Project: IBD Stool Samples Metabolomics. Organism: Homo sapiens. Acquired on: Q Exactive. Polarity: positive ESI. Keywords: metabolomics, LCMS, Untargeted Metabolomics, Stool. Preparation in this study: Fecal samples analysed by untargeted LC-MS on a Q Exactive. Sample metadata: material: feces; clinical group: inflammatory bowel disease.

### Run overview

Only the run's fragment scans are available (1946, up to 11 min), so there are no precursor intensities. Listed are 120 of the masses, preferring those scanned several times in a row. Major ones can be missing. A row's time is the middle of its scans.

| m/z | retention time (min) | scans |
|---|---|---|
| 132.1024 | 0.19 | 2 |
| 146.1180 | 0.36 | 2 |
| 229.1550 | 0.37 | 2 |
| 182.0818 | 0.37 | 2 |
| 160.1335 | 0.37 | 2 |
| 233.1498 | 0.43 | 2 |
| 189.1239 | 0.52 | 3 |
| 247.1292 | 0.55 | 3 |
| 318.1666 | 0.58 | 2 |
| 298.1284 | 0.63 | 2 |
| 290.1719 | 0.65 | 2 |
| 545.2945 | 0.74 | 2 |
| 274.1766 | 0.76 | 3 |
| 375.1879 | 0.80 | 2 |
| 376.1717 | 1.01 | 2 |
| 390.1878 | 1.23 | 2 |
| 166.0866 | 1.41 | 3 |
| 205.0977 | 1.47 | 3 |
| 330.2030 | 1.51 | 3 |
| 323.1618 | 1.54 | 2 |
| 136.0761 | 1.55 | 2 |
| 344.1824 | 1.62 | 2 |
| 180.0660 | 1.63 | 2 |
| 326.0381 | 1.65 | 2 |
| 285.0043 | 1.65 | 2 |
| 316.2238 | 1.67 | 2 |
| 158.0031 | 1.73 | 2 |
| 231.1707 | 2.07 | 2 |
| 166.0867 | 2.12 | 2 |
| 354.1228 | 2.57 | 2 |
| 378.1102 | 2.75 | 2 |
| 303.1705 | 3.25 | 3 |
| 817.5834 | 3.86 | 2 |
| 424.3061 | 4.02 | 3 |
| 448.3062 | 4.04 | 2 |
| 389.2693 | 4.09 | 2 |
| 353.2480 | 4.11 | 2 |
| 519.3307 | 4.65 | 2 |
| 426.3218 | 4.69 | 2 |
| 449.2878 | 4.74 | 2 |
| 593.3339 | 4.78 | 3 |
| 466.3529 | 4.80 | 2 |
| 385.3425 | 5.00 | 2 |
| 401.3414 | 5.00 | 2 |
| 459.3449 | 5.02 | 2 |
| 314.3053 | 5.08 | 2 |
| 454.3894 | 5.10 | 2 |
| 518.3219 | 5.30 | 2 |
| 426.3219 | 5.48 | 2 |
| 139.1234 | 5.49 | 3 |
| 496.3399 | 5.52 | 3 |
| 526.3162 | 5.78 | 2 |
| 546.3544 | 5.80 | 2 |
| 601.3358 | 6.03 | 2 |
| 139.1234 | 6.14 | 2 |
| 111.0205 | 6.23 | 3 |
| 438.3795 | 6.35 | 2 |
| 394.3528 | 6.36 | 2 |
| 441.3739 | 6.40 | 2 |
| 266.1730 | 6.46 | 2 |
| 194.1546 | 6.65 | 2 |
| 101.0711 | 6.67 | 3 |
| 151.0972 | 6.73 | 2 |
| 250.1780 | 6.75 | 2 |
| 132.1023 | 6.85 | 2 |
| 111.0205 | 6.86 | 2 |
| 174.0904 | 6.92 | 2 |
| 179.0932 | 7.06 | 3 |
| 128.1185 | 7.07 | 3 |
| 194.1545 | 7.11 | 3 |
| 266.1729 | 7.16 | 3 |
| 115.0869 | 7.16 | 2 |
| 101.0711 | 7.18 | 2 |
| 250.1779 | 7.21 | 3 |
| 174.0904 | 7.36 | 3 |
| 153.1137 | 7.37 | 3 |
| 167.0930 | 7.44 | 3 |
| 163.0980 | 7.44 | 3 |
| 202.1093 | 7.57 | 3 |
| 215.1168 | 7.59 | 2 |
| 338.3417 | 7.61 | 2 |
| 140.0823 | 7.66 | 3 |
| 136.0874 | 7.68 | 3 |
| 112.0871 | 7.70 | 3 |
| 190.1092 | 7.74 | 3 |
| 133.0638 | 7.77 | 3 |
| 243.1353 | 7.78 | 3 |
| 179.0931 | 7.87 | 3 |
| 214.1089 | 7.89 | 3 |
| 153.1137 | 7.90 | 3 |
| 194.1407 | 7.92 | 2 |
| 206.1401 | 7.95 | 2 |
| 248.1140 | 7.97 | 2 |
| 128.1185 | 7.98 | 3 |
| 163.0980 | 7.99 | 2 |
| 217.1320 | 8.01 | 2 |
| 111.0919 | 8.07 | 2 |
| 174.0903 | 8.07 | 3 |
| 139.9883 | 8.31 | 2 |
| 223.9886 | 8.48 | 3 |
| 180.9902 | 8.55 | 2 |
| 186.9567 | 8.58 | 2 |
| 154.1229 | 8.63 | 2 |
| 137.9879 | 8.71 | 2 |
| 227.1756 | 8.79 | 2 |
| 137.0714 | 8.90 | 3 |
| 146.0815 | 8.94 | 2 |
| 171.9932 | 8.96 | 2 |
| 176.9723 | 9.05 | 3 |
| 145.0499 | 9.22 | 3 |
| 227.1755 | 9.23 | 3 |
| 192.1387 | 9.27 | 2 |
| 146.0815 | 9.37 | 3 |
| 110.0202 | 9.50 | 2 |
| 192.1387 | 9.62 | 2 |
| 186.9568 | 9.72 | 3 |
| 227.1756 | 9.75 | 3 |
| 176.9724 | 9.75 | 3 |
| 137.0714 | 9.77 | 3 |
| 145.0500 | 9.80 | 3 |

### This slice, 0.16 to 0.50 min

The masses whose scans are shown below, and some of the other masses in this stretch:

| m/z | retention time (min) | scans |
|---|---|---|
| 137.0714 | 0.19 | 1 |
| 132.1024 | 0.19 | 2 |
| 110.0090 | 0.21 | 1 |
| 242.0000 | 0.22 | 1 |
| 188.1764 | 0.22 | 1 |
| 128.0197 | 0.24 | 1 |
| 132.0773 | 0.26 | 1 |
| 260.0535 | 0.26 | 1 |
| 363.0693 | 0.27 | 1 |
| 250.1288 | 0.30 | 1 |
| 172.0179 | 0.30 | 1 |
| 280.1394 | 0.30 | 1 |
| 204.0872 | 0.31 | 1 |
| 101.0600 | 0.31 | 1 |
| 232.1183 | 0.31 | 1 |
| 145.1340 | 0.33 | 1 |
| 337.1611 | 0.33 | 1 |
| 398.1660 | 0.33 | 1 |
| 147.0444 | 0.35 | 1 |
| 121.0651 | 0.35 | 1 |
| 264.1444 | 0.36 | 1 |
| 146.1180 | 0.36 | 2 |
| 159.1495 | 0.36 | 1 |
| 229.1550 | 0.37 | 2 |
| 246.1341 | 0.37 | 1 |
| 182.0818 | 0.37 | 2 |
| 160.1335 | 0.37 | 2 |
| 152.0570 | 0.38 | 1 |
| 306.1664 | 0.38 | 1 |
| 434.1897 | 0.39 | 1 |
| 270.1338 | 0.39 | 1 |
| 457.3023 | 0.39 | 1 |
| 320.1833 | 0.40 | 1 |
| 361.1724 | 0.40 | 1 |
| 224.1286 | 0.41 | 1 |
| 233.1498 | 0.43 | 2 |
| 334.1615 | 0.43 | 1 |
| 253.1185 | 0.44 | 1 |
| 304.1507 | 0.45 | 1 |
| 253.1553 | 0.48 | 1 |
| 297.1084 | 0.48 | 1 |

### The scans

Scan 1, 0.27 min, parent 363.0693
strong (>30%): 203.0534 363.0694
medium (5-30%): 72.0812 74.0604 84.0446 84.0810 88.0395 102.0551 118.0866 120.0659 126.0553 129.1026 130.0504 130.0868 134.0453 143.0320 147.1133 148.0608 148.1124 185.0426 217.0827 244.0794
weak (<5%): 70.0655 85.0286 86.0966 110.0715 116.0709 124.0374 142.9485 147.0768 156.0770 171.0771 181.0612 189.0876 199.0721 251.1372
By mass alone: 171.0771 C7H11N2O3+, 156.0770 C6H10N3O2+, 148.1124 C10H14N+, 148.0608 C5H10NO4+, 147.1133 C6H15N2O2+, 147.0768 C5H11N2O3+, 130.0868 C6H12NO2+, 130.0504 C5H8NO3+, 129.1026 C6H13N2O+, 126.0553 C6H8NO2+, 120.0659 C4H10NO3+, 118.0866 C5H12NO2+, 116.0709 C5H10NO2+, 110.0715 C5H8N3+, 102.0551 C4H8NO2+, 88.0395 C3H6NO2+, 86.0966 C5H12N+, 85.0286 C4H5O2+, 84.0810 C5H10N+, 84.0446 C4H6NO+, 74.0604 C3H8NO+, 72.0812 C4H10N+, 70.0655 C4H8N+.

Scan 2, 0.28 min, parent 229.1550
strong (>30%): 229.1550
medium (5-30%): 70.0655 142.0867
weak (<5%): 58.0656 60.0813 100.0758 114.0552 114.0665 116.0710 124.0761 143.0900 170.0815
Ion formula C11H21N2O3+; adduct and structure open.
Peak formulas, by exact mass: 58.0656: C3H8N+; 60.0813: C3H10N+; 70.0655: C4H8N+; 100.0758: C5H10NO+; 114.0552: C5H8NO2+; 116.0710: C5H10NO2+; 124.0761: C7H10NO+; 142.0867: C7H12NO2+ loss of C4H9NO; 170.0815: C8H12NO3+ loss of C3H9N; 229.1550: C11H21N2O3+ precursor

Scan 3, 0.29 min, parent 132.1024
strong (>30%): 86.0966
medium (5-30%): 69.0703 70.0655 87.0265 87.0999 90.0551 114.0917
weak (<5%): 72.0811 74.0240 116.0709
[M+H]+ of C6H13NO2; a weak lead is Leucine, CC(C)CC(N)C(=O)O or something close to it.
Peak formulas, by exact mass: 69.0703: C5H9+ loss of CH5NO2; 70.0655: C4H8N+ loss of C2H6O2; 86.0966: C5H12N+ loss of CH2O2; 90.0551: C3H8NO2+ loss of C3H6; 114.0917: C6H12NO+ loss of H2O; 116.0709: C5H10NO2+ loss of CH4

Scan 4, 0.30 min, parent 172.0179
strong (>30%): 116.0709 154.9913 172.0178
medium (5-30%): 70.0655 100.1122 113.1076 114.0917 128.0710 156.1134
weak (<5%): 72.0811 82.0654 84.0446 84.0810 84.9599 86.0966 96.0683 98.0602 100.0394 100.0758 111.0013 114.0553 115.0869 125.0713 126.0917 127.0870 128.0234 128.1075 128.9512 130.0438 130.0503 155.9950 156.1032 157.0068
Mass differences fit NH3 to 154.9913. By mass alone: 84.0446 C4H6NO+.

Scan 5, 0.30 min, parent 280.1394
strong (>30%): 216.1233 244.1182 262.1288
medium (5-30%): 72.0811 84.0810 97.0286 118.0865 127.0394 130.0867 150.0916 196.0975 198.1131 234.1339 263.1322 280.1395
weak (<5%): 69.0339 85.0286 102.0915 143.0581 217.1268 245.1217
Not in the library, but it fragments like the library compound (CC(C)(C)C(N)C(=O)OCC(=O)C(O)C(O)C(O)CO) offset by -14.0157 = -CH2. (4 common, 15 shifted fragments) Likely C11H21NO7, observed as [M+H]+. The formula is firmer than the structure.
Peak formulas, by exact mass: 72.0811: C4H10N+; 84.0810: C5H10N+; 85.0286: C4H5O2+; 97.0286: C5H5O2+; 102.0915: C5H12NO+; 118.0865: C5H12NO2+; 130.0867: C6H12NO2+; 150.0916: C9H12NO+; 196.0975: C10H14NO3+; 198.1131: C10H16NO3+; 216.1233: C10H18NO4+ loss of CH2O2 + H2O; 234.1339: C10H20NO5+ loss of CH2O2; 244.1182: C11H18NO5+ loss of 2 H2O; 262.1288: C11H20NO6+ loss of H2O; 280.1395: C11H22NO7+ precursor

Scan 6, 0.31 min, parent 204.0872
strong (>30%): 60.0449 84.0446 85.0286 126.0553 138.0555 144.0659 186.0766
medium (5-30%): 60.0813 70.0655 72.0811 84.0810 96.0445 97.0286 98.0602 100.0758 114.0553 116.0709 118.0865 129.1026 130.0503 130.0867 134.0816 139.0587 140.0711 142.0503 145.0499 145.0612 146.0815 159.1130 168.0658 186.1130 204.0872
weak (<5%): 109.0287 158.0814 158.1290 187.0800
Tentatively N-acetylglucosamine, CC(=O)NC1C(O)OC(CO)C(O)C1O (C8H15NO6, [M+H-H2O]+). Class: Organooxygen compounds.
Peak formulas, by exact mass: 60.0449: C2H6NO+; 60.0813: C3H10N+; 70.0655: C4H8N+; 72.0811: C4H10N+; 84.0446: C4H6NO+; 84.0810: C5H10N+; 85.0286: C4H5O2+; 96.0445: C5H6NO+; 97.0286: C5H5O2+; 98.0602: C5H8NO+; 100.0758: C5H10NO+; 109.0287: C6H5O2+; 114.0553: C5H8NO2+ loss of C3H6O3; 116.0709: C5H10NO2+ loss of C3H4O3; 118.0865: C5H12NO2+ loss of C3H2O3; 126.0553: C6H8NO2+ loss of C2H6O3; 130.0503: C5H8NO3+ loss of C3H6O2; 130.0867: C6H12NO2+ loss of C2H2O3; 134.0816: C5H12NO3+ loss of C3H2O2; 138.0555: C7H8NO2+; 140.0711: C7H10NO2+ loss of CH2O2 + H2O; 142.0503: C6H8NO3+ loss of C2H6O2; 144.0659: C6H10NO3+ loss of C2H4O2; 145.0499: C6H9O4+ loss of C2H5NO; 146.0815: C6H12NO3+ loss of C2H2O2; 158.0814: C7H12NO3+ loss of CH2O2; 168.0658: C8H10NO3+ loss of 2 H2O; 186.0766: C8H12NO4+ loss of H2O; 204.0872: C8H14NO5+ precursor
Chance of each structure: N-acetylglucosamine, CC(=O)NC1C(O)OC(CO)C(O)C1O as [M+H-H2O]+: 54%; N-Acetyl-glucopyranosylamine, CC(=O)NC1OC(CO)C(O)C(O)C1O as [M+H-H2O]+: 9%; CC1=NC2C(O1)OC(CO)C(O)C2O as [M+H]+: 3%; not listed: 34%

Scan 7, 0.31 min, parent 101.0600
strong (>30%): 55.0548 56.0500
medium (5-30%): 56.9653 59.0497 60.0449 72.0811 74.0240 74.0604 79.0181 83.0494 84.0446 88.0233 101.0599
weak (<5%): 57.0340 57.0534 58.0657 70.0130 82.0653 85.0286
Likely formula C5H8O2 ([M+H]+, ion C5H9O2+).

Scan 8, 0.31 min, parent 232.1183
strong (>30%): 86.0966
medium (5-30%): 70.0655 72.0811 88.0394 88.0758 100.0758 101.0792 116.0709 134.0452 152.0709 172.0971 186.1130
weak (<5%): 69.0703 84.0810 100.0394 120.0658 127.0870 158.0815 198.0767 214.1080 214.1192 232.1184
Ion formula C10H18NO5+; adduct and structure open.
Peak formulas, by exact mass: 69.0703: C5H9+; 70.0655: C4H8N+; 72.0811: C4H10N+; 86.0966: C5H12N+; 88.0394: C3H6NO2+; 88.0758: C4H10NO+; 100.0758: C5H10NO+; 116.0709: C5H10NO2+; 120.0658: C4H10NO3+; 134.0452: C4H8NO4+ loss of C6H10O; 152.0709: C8H10NO2+; 172.0971: C8H14NO3+ loss of C2H4O2; 186.1130: C9H16NO3+ loss of CH2O2; 198.0767: C9H12NO4+; 232.1184: C10H18NO5+ precursor

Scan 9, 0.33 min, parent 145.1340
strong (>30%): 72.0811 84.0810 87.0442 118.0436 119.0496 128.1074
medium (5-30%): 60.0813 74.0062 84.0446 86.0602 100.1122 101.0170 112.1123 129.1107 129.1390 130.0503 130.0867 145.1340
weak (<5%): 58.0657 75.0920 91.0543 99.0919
Best ion formula, uncertain: C7H17N2O+. Much of the strong signal is not assigned to this ion.

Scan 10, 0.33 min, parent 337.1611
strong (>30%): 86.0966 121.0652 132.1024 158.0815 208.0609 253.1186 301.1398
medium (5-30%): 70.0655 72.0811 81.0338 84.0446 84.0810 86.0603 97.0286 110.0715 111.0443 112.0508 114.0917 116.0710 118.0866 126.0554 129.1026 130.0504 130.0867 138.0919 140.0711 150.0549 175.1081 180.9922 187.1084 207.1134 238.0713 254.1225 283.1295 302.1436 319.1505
Best ion formula, uncertain: C13H25N2O8+.
Peak formulas, by exact mass: 70.0655: C4H8N+; 72.0811: C4H10N+; 81.0338: C5H5O+; 84.0446: C4H6NO+; 84.0810: C5H10N+; 86.0603: C4H8NO+; 86.0966: C5H12N+; 97.0286: C5H5O2+; 111.0443: C6H7O2+; 114.0917: C6H12NO+; 116.0710: C5H10NO2+; 118.0866: C5H12NO2+; 121.0652: C8H9O+; 126.0554: C6H8NO2+; 129.1026: C6H13N2O+; 130.0504: C5H8NO3+; 130.0867: C6H12NO2+; 132.1024: C6H14NO2+; 138.0919: C8H12NO+; 140.0711: C7H10NO2+; 150.0549: C8H8NO2+; 158.0815: C7H12NO3+; 175.1081: C7H15N2O3+; 187.1084: C8H15N2O3+; 207.1134: C11H15N2O2+; 208.0609: C10H10NO4+; 238.0713: C11H12NO5+; 253.1186: C12H17N2O4+; 283.1295: C13H19N2O5+ loss of 3 H2O; 301.1398: C13H21N2O6+ loss of 2 H2O; 319.1505: C13H23N2O7+ loss of H2O

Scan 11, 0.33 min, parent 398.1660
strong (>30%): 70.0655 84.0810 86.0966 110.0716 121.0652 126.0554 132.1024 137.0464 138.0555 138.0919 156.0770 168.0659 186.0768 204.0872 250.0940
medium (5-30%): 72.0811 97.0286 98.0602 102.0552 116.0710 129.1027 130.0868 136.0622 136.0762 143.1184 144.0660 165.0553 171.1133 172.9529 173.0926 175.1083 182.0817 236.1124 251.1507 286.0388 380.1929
Likely formula C15H27NO11 ([M+H]+, ion C15H28NO11+).
Peak formulas, by exact mass: 70.0655: C4H8N+; 72.0811: C4H10N+; 84.0810: C5H10N+; 86.0966: C5H12N+; 97.0286: C5H5O2+; 98.0602: C5H8NO+; 102.0552: C4H8NO2+; 116.0710: C5H10NO2+; 121.0652: C8H9O+; 126.0554: C6H8NO2+; 130.0868: C6H12NO2+; 132.1024: C6H14NO2+; 136.0762: C8H10NO+; 138.0555: C7H8NO2+; 138.0919: C8H12NO+; 144.0660: C6H10NO3+; 165.0553: C9H9O3+; 168.0659: C8H10NO3+; 182.0817: C9H12NO3+; 186.0768: C8H12NO4+; 204.0872: C8H14NO5+; 236.1124: C9H18NO6+

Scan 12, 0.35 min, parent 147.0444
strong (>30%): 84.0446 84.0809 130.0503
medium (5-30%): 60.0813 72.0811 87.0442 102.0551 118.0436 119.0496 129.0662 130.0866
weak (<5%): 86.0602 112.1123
By mass alone: 84.0809 C5H10N+, 84.0446 C4H6NO+, 72.0811 C4H10N+.

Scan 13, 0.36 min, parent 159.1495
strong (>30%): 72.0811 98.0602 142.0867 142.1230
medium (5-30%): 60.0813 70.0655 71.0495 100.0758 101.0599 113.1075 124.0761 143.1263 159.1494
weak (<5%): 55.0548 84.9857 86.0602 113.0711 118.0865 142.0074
Likely formula C8H18N2O ([M+H]+, ion C8H19N2O+).
Peak formulas, by exact mass: 55.0548: C4H7+; 60.0813: C3H10N+ loss of C5H9NO; 70.0655: C4H8N+ loss of C4H11NO; 71.0495: C4H7O+ loss of C4H12N2; 72.0811: C4H10N+ loss of C4H9NO; 86.0602: C4H8NO+ loss of C4H11N; 100.0758: C5H10NO+ loss of C3H9N; 113.1075: C6H13N2+ loss of C2H6O; 142.1230: C8H16NO+ loss of NH3; 159.1494: C8H19N2O+ precursor
Chance of each structure for C8H18N2O [M+H]+: C3:0 Cadaverine, CCC(=O)NCCCCCN: 22%; not listed: 78%

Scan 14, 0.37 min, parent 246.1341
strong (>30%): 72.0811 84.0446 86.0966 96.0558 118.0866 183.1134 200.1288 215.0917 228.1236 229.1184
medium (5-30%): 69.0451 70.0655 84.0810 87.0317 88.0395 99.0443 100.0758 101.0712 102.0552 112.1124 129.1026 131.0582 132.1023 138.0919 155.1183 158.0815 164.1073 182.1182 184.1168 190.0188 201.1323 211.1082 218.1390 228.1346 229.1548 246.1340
Ion formula C11H20NO5+; adduct and structure open. Class: Carboxylic acids and derivatives.
Peak formulas, by exact mass: 70.0655: C4H8N+; 72.0811: C4H10N+; 84.0446: C4H6NO+; 84.0810: C5H10N+; 86.0966: C5H12N+; 88.0395: C3H6NO2+; 99.0443: C5H7O2+; 100.0758: C5H10NO+; 102.0552: C4H8NO2+; 112.1124: C7H14N+; 118.0866: C5H12NO2+; 132.1023: C6H14NO2+; 138.0919: C8H12NO+; 158.0815: C7H12NO3+ loss of C4H8O2; 164.1073: C10H14NO+; 182.1182: C10H16NO2+ loss of CH2O2 + H2O; 200.1288: C10H18NO3+ loss of CH2O2; 215.0917: C10H15O5+ loss of CH5N; 218.1390: C10H20NO4+ loss of CO; 228.1236: C11H18NO4+ loss of H2O; 246.1340: C11H20NO5+ precursor

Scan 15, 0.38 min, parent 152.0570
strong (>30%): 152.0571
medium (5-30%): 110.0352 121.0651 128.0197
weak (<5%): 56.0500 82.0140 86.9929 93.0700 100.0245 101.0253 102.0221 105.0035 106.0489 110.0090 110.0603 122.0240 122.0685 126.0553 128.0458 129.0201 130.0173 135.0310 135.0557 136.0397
Ion formula C5H6N5O+; adduct and structure open.

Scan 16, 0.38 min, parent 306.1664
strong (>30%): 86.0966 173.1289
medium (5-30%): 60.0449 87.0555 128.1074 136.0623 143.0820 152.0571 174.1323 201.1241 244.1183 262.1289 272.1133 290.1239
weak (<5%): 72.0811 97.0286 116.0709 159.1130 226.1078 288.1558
Likely formula C12H23N3O6 ([M+H]+, ion C12H24N3O6+). Class: Polypeptides.
Peak formulas, by exact mass: 60.0449: C2H6NO+; 86.0966: C5H12N+; 87.0555: C3H7N2O+; 97.0286: C5H5O2+; 128.1074: C7H14NO+; 143.0820: C6H11N2O2+; 173.1289: C8H17N2O2+; 201.1241: C9H17N2O3+; 244.1183: C11H18NO5+ loss of CH6N2O; 262.1289: C11H20NO6+ loss of CH4N2
Chance of each structure for C12H23N3O6 [M+H]+: Ser-Leu-Ser, CC(C)CC(NC(=O)C(N)CO)C(=O)NC(CO)C(=O)O: 16%; Ser-Ile-Ser, CCC(C)C(NC(=O)C(N)CO)C(=O)NC(CO)C(=O)O: 4%; not listed: 80%

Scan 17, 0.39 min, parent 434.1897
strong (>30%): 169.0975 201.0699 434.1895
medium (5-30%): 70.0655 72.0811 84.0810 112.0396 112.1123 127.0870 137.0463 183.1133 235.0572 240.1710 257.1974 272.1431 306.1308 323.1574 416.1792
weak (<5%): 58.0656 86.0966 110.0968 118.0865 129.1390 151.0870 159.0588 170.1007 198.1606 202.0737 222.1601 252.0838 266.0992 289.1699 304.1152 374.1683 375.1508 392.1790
Likely formula C17H31N5O4S2 ([M+H]+, ion C17H32N5O4S2+).
Peak formulas, by exact mass: 58.0656: C3H8N+; 70.0655: C4H8N+; 72.0811: C4H10N+; 84.0810: C5H10N+; 86.0966: C5H12N+; 110.0968: C7H12N+; 112.0396: C5H6NO2+; 112.1123: C7H14N+; 118.0865: C5H12NO2+; 127.0870: C6H11N2O+; 129.1390: C7H17N2+; 151.0870: C8H11N2O+; 159.0588: C6H11N2OS+; 169.0975: C8H13N2O2+; 183.1133: C9H15N2O2+; 198.1606: C10H20N3O+; 222.1601: C12H20N3O+; 240.1710: C12H22N3O2+; 257.1974: C12H25N4O2+; 266.0992: C9H20N3O2S2+; 272.1431: C12H22N3O2S+; 289.1699: C12H25N4O2S+; 304.1152: C12H22N3O2S2+; 306.1308: C12H24N3O2S2+; 323.1574: C12H27N4O2S2+; 374.1683: C15H28N5O2S2+ loss of C2H4O2; 392.1790: C15H30N5O3S2+ loss of C2H2O; 416.1792: C17H30N5O3S2+ loss of H2O; 434.1895: C17H32N5O4S2+ precursor

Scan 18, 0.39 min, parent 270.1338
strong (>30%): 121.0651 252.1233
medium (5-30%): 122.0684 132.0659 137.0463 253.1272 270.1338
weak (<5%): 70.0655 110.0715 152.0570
Likely formula C13H19NO5 ([M+H]+, ion C13H20NO5+).
Peak formulas, by exact mass: 70.0655: C4H8N+; 121.0651: C8H9O+; 132.0659: C5H10NO3+; 252.1233: C13H18NO4+ loss of H2O; 270.1338: C13H20NO5+ precursor

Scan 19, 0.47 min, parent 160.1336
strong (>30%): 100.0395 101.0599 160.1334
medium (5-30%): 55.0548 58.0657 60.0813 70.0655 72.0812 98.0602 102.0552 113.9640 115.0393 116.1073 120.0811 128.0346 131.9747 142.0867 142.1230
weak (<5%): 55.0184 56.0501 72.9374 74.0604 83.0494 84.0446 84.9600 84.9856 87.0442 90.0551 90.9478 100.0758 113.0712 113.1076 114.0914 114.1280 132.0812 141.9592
Ion formula C8H18NO2+; adduct and structure open.
Peak formulas, by exact mass: 55.0184: C3H3O+; 55.0548: C4H7+; 56.0501: C3H6N+; 58.0657: C3H8N+; 60.0813: C3H10N+; 70.0655: C4H8N+ loss of C4H10O2; 72.0812: C4H10N+ loss of C4H8O2; 74.0604: C3H8NO+ loss of C5H10O; 83.0494: C5H7O+; 84.0446: C4H6NO+; 87.0442: C4H7O2+ loss of C4H11N; 90.0551: C3H8NO2+ loss of C5H10; 98.0602: C5H8NO+; 100.0758: C5H10NO+ loss of C3H8O; 101.0599: C5H9O2+ loss of C3H9N; 102.0552: C4H8NO2+ loss of C4H10; 114.0914: C6H12NO+ loss of C2H6O; 114.1280: C7H16N+ loss of CH2O2; 116.1073: C6H14NO+ loss of C2H4O; 142.1230: C8H16NO+ loss of H2O; 160.1334: C8H18NO2+ precursor

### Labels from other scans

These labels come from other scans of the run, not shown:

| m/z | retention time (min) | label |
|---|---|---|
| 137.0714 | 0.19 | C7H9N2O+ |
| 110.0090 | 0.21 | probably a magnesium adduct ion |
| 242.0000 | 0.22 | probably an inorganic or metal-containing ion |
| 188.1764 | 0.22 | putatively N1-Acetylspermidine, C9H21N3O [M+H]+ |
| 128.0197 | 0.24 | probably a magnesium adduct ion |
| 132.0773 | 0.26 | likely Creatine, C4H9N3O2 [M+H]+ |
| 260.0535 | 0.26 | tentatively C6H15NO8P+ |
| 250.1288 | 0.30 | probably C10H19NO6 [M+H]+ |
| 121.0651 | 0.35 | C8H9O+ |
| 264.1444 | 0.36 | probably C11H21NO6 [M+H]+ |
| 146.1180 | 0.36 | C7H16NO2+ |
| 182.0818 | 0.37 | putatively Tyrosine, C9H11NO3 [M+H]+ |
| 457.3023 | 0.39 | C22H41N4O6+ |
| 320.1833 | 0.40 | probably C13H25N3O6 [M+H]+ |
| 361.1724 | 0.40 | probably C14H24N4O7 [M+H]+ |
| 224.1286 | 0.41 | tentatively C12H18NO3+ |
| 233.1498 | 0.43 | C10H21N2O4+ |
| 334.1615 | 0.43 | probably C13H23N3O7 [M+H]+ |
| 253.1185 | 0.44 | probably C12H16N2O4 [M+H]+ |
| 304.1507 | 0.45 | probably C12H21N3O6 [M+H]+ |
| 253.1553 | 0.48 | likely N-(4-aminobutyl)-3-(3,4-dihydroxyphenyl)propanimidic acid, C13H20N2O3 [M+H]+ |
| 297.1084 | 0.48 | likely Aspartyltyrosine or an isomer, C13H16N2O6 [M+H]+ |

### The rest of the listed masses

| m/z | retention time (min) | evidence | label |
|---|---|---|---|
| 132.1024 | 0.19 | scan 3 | tentatively Leucine or an isomer, C6H13NO2 [M+H]+ |
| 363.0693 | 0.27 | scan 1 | not assigned |
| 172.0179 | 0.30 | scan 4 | not assigned |
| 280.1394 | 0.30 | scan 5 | probably C11H21NO7 [M+H]+ |
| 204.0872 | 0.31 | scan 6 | tentatively N-acetylglucosamine, C8H15NO6 [M+H-H2O]+ |
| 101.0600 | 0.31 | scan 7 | probably C5H8O2 [M+H]+ |
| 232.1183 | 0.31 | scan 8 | C10H18NO5+ |
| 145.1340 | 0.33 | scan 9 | tentatively C7H17N2O+ (the spectrum may be mixed) |
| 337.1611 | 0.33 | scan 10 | tentatively C13H25N2O8+ |
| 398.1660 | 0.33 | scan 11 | probably C15H27NO11 [M+H]+ |
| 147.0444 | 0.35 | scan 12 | not assigned |
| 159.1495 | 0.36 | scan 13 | probably C8H18N2O [M+H]+ |
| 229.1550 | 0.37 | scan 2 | C11H21N2O3+ |
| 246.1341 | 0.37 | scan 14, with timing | probably [M+H-H2O]+ of the molecule that gives 264.1444 (C11H21NO6) |
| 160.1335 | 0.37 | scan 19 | C8H18NO2+ |
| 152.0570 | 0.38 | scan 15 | probably C5H6N5O+ |
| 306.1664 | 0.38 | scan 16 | probably C12H23N3O6 [M+H]+ |
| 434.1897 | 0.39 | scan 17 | probably C17H31N5O4S2 [M+H]+ |
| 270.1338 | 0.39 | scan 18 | probably C13H19NO5 [M+H]+ |

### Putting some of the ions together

- At 0.36 min, 2 masses probably come from one molecule, C11H21NO6: 264.1444 [M+H]+ and 246.1341 [M+H-H2O]+.